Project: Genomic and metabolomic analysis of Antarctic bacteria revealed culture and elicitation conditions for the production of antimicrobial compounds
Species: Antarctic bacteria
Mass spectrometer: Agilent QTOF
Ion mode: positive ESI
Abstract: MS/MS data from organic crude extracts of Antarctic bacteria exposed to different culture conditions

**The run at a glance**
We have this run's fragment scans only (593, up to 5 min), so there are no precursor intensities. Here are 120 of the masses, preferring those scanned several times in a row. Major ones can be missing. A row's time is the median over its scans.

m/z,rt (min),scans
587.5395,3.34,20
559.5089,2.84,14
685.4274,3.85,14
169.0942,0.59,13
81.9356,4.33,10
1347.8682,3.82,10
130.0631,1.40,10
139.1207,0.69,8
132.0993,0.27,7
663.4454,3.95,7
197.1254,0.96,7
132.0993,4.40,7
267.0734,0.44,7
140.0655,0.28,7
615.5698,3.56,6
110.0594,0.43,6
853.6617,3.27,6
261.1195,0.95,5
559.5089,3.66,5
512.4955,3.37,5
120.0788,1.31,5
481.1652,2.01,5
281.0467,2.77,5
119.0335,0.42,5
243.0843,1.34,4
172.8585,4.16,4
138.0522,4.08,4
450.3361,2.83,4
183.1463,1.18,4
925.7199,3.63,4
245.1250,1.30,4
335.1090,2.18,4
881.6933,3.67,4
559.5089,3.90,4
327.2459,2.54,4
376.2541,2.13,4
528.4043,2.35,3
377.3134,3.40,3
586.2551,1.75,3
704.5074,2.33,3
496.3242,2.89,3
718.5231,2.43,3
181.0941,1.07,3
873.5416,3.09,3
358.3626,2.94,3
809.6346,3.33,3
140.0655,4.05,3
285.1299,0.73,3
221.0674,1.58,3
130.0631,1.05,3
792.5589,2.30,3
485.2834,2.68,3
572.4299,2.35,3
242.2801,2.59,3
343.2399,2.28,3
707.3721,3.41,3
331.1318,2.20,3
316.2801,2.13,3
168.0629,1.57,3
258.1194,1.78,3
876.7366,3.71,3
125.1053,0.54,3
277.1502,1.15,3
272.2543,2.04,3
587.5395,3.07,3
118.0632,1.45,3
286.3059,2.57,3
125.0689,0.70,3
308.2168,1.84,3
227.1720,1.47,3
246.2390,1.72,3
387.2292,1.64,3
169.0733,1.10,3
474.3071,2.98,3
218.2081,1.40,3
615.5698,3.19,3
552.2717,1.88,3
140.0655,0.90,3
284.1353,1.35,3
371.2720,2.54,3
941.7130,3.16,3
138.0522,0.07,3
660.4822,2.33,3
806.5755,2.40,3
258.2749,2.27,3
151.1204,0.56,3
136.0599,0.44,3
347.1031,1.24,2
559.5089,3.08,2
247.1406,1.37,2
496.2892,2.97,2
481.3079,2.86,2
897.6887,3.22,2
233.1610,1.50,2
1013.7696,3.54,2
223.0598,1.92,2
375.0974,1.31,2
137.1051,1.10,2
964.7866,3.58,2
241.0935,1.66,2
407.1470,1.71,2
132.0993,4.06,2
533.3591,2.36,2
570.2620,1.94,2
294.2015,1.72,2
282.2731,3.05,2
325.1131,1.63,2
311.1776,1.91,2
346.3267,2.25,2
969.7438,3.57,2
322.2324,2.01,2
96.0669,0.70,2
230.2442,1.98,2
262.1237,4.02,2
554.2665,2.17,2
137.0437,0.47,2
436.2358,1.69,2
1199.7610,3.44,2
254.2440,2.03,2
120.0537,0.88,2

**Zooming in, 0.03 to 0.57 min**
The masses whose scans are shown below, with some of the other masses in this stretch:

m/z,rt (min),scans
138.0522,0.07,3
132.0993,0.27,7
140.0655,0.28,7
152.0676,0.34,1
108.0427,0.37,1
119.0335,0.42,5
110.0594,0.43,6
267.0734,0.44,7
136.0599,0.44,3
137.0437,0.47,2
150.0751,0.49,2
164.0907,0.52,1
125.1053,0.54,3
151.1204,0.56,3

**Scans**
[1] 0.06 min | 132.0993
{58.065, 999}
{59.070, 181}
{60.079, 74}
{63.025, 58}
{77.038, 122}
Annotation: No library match. Formula: undetermined. Fragments with one fitting formula: 60.079 C3H10N+, 58.065 C3H8N+.

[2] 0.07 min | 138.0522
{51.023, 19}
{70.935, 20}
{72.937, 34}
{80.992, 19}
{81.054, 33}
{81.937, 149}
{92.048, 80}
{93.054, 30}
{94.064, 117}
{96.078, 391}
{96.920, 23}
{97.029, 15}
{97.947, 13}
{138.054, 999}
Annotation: Tentative composition C7H8NO2+.

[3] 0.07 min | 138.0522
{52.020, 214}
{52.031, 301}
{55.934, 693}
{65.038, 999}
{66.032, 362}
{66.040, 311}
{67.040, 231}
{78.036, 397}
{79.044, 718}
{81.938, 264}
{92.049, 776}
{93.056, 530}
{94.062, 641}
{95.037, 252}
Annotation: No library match. Formula: undetermined. Mass differences fit CO2 to 94.062.

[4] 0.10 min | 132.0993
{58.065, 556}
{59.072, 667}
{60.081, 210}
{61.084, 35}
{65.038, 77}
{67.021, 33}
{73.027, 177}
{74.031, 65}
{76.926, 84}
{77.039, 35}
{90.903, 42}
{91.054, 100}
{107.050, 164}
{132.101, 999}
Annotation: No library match. Formula: undetermined. Mass differences fit C3H9N to 73.027. Fragments with one fitting formula: 73.027 C3H5O2+, 60.081 C3H10N+, 58.065 C3H8N+.

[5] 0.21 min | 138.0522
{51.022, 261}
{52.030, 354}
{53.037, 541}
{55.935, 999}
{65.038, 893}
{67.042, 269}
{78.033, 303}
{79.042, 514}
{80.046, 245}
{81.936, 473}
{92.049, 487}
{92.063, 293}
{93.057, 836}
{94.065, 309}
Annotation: Tentative composition C5H9NNaO2+. A better scan would help confirm this.

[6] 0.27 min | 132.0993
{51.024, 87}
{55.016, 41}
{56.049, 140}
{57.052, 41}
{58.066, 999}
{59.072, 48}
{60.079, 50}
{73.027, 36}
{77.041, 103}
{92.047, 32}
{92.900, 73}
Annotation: Ion C6H14NO2+, likely [M+H]+ of C6H13NO2; structure open.
Ranked candidates for C6H13NO2 [M+H]+:
Alanine betaine, CC(C(=O)[O-])[N+](C)(C)C 10%
none of these 90%
Fragment ions:
60.079 C3H10N+ (C3H4O2 lost)
58.066 C3H8N+ (C3H6O2 lost)
56.049 C3H6N+ (C3H8O2 lost)
55.016 C3H3O+
51.024 C4H3+

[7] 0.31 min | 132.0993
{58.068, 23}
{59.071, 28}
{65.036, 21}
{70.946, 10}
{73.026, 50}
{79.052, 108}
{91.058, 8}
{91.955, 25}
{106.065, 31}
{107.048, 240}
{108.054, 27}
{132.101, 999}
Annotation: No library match. Formula: undetermined. Mass differences fit C3H9N to 73.026.

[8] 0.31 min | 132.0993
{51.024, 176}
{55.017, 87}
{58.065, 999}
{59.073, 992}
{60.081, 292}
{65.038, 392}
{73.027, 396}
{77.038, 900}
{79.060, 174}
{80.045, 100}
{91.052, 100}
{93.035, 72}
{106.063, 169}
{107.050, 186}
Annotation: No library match. Formula: undetermined. Mass differences fit C3H9N to 73.027. Fragments with one fitting formula: 73.027 C3H5O2+, 60.081 C3H10N+, 58.065 C3H8N+.

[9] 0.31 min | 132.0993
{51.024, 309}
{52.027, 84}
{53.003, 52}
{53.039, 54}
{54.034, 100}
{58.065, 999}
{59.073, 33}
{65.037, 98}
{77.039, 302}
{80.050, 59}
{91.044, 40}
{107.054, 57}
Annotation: Ion C6H14NO2+, likely [M+H]+ of C6H13NO2; structure open.
Ranked candidates for C6H13NO2 [M+H]+:
Alanine betaine, CC(C(=O)[O-])[N+](C)(C)C 10%
none of these 90%
Fragment ions:
80.050 C5H6N+
65.037 C5H5+
58.065 C3H8N+ (C3H6O2 lost)
54.034 C3H4N+
53.039 C4H5+
53.003 C3HO+
51.024 C4H3+

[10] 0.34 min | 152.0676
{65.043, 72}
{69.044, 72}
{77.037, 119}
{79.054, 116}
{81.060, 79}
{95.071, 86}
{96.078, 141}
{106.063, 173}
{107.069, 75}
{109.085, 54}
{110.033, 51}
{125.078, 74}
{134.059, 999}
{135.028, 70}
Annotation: Tentative composition C6H11NNaO2+. A better scan would help confirm this.

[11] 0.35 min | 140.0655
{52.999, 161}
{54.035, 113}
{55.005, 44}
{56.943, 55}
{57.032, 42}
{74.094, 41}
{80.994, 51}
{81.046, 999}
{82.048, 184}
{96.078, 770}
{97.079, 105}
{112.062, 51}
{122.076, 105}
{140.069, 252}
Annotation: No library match. Formula: undetermined.

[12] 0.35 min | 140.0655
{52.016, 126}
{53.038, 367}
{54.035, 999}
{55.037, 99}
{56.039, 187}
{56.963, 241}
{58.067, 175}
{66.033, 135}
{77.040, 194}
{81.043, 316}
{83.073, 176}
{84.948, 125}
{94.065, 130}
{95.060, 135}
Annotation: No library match. Formula: undetermined.

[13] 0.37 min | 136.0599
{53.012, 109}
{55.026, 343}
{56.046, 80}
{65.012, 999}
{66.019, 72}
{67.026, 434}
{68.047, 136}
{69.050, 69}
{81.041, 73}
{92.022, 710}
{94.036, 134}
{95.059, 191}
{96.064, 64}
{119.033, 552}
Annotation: The ion is C5H6N5+. A better scan would help confirm this. Some main peaks are unassigned, so the spectrum may be mixed.

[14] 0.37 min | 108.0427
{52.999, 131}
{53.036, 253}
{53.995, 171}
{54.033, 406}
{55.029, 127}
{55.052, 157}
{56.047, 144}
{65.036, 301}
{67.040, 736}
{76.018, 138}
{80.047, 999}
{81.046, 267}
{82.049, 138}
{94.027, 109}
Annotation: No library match. Formula: undetermined. Mass differences fit CO to 80.047, CH4O to 76.018, HNCO to 65.036. Fragments with one fitting formula: 55.029 C2H3N2+, 54.033 C3H4N+.

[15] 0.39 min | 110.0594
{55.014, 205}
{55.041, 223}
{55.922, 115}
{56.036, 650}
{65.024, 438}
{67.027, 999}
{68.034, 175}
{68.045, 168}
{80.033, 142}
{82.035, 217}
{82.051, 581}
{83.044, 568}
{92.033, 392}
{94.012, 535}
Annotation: The ion is C6H8NO+. A better scan would help confirm this.

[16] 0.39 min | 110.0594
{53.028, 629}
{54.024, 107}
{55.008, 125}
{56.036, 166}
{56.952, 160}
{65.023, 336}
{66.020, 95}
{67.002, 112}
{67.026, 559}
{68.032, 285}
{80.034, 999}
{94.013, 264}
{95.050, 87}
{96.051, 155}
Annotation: Tentative composition C6H8NO+. Some main peaks are unassigned, so the spectrum may be mixed.

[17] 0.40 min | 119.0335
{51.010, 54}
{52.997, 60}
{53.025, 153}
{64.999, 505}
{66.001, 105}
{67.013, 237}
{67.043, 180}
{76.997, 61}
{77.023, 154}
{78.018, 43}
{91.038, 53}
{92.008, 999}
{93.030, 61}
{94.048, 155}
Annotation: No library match. Formula: undetermined. Mass differences fit C2H2O to 77.023. Fragments with one fitting formula: 91.038 C3H7O3+, 77.023 C2H5O3+.

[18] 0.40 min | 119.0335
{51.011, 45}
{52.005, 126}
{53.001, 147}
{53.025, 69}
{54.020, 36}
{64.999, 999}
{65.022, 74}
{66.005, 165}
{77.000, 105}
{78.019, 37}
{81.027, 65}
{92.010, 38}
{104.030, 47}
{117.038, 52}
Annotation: Tentative composition C4H7O4+.

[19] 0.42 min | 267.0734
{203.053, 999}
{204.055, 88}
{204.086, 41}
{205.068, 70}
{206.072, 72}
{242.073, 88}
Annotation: Tentative composition C10H16N2NaO3S+. A better scan would help confirm this.
Ranked candidates for C10H16N2O3S [M+Na]+:
Cyclo(L-Pro-OMet), C[S+]([O-])CCC1NC(=O)C2CCCN2C1=O 22%
none of these 78%

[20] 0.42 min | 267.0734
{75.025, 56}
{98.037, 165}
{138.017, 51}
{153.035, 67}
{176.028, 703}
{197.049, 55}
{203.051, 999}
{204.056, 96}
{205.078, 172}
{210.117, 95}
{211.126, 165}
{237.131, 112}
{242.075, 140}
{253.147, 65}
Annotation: Tentative composition C10H16N2NaO3S+. A better scan would help confirm this.

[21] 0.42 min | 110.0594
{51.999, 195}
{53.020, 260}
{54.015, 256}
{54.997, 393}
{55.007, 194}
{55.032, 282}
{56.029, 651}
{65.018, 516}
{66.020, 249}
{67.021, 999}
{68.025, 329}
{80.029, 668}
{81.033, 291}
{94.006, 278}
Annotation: Tentative composition C6H8NO+. Some main peaks are unassigned, so the spectrum may be mixed.

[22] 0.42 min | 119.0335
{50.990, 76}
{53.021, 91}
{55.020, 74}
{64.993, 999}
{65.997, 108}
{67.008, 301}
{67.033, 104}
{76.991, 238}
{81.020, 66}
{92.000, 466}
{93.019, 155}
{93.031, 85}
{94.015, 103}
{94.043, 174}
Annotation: Tentative composition C5H3N4+. Another ion of the same compound would help confirm this. Some main peaks are unassigned, so the spectrum may be mixed.

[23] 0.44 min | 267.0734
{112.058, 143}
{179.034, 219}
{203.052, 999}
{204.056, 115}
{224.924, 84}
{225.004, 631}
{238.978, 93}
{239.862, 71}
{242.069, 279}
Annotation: Tentative composition C10H16N2NaO3S+. A better scan would help confirm this.

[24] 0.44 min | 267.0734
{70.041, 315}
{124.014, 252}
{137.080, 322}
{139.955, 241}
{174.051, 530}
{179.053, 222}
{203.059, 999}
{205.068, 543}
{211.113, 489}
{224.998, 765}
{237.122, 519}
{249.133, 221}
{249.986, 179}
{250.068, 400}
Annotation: Tentative composition C10H16N2NaO3S+. A better scan would help confirm this.

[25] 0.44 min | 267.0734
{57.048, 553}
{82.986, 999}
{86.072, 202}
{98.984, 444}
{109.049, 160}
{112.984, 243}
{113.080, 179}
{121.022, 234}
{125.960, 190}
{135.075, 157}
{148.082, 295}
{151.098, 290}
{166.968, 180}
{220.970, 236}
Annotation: Tentative composition C10H16N2NaO3S+. A better scan would help confirm this.
Ranked candidates for C10H16N2O3S [M+Na]+:
Cyclo(L-Pro-OMet), C[S+]([O-])CCC1NC(=O)C2CCCN2C1=O 22%
none of these 78%
Fragment ions:
135.075 C4H11N2O3+
125.960 C2HNNaO2S+

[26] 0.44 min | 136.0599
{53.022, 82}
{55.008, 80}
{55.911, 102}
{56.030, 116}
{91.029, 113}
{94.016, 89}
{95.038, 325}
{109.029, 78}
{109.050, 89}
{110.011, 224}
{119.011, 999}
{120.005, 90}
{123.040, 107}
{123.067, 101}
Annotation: Tentative composition C5H6N5+. A better scan would help confirm this. Some main peaks are unassigned, so the spectrum may be mixed.

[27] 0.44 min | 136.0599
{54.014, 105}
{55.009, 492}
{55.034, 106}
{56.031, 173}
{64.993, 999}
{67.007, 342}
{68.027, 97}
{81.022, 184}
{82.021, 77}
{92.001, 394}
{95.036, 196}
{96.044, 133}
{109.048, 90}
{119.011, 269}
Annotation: Tentative composition C5H6N5+. A better scan would help confirm this. Some main peaks are unassigned, so the spectrum may be mixed.

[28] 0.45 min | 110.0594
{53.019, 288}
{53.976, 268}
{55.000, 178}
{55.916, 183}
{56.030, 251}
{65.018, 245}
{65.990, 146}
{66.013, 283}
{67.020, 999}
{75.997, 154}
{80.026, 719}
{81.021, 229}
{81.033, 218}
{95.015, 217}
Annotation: Ion C6H8NO+, likely [M+H]+ of C6H7NO; structure open. Some main peaks are unassigned, so the spectrum may be mixed.

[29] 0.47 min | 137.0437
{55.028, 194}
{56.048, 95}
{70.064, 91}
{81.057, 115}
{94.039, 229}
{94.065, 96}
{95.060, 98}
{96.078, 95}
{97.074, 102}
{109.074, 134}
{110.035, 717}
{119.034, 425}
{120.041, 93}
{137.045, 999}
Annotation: Ion C5H5N4O+, likely [M+H]+ of C5H4N4O; structure open. A better scan would help confirm this.
Ranked candidates for C5H4N4O [M+H]+:
Allopurinol, Oc1ncnc2n[nH]cc12 12%
Hypoxanthine, Oc1ncnc2nc[nH]c12 11%
9-hydroxypurine, On1cnc2cncnc21 5%
none of these 72%
Fragment ions:
137.045 C5H5N4O+ precursor
119.034 C5H3N4+ (H2O lost)
110.035 C4H4N3O+ (HCN lost)
94.039 C4H4N3+ (HNCO lost)
55.028 C2H3N2+ (C3H2N2O lost)

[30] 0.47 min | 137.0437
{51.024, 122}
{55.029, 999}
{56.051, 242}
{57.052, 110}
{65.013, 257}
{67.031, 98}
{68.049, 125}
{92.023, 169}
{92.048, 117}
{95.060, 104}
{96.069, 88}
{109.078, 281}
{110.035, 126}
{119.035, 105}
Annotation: [M+H]+ of C5H4N4O; best candidate, uncertain: Allopurinol, Oc1ncnc2n[nH]cc12. A better scan would help confirm this.
Ranked candidates for C5H4N4O [M+H]+:
Allopurinol, Oc1ncnc2n[nH]cc12 52%
2-hydroxytriazolo[4,5-c]pyridine, On1nc2ccncc2n1 7%
8H-purin-2-ol, Oc1ncc2c(n1)=NCN=2 7%
none of these 34%
Fragment ions:
119.035 C5H3N4+ (H2O lost)
110.035 C4H4N3O+ (HCN lost)
92.023 C4H2N3+ (CH3NO lost)
65.013 C3HN2+ (C2H4N2O lost)
55.029 C2H3N2+ (C3H2N2O lost)

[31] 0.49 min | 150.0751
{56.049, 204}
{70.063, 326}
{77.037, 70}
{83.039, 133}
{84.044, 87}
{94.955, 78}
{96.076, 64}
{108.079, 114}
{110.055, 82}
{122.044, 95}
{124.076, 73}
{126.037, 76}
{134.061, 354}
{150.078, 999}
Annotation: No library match. Formula: undetermined. Mass differences fit C2H4 to 122.044. Fragments with one fitting formula: 56.049 C3H6N+.

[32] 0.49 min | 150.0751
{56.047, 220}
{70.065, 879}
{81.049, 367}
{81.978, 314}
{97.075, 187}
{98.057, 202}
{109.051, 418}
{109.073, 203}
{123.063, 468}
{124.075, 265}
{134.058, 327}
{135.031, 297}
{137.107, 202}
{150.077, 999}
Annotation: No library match. Formula: undetermined. Fragments with one fitting formula: 70.065 C4H8N+. Commonly read as 70.065 (proline immonium), though other structures fit.

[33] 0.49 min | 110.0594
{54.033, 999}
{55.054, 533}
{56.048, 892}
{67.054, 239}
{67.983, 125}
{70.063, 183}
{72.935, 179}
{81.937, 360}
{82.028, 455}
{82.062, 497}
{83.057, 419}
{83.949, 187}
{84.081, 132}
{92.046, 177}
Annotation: Ion C6H8NO+, likely [M+H]+ of C6H7NO; structure open.
Ranked candidates for C6H7NO [M+H]+:
4-[(Z)-prop-1-enyl]-1,2-oxazole, CC=Cc1cnoc1 18%
2-formylpent-2-enenitrile, CCC=C(C#N)C=O 12%
4-cyclopropyl-1,2-oxazole, c1nocc1C1CC1 10%
4-prop-1-en-2-yl-1,2-oxazole, C=C(C)c1cnoc1 5%
none of these 55%
Fragment ions:
82.028 C4H4NO+ (C2H4 lost)
67.054 C5H7+ (HNCO lost)
56.048 C3H6N+ (C3H2O lost)
55.054 C4H7+ (C2HNO lost)
54.033 C3H4N+ (C3H4O lost)

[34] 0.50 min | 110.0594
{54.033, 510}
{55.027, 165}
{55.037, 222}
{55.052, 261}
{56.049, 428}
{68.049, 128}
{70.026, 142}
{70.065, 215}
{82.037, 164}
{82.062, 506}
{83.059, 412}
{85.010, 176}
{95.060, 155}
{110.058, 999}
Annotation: Ion C6H8NO+, likely [M+H]+ of C6H7NO; structure open.

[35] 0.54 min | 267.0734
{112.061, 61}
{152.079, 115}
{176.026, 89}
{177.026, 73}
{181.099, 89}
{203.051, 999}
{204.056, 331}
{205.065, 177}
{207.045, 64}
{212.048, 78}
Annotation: Tentative composition C10H16N2NaO3S+. A better scan would help confirm this.

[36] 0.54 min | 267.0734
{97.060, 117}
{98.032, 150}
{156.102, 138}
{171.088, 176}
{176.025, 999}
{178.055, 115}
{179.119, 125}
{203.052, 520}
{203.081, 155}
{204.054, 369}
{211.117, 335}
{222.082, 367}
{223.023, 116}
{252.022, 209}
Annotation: Tentative composition C10H16N2NaO3S+. A better scan would help confirm this.

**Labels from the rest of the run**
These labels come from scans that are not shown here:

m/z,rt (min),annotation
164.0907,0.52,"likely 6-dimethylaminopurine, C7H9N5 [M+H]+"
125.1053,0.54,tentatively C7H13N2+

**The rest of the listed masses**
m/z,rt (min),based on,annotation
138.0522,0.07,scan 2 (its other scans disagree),tentatively C7H8NO2+
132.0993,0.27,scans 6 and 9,probably C6H13NO2 [M+H]+
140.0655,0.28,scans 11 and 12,no label
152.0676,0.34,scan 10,tentatively C6H11NNaO2+
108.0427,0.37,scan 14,no label
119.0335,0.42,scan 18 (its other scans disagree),tentatively C4H7O4+
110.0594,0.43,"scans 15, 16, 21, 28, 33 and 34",probably C6H7NO [M+H]+ (the spectrum may be mixed)
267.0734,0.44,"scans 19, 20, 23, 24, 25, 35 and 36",tentatively C10H16N2NaO3S+
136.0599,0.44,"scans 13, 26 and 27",probably C5H6N5+ (the spectrum may be mixed)
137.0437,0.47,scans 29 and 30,"tentatively Allopurinol, C5H4N4O [M+H]+"
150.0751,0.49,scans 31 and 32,no label
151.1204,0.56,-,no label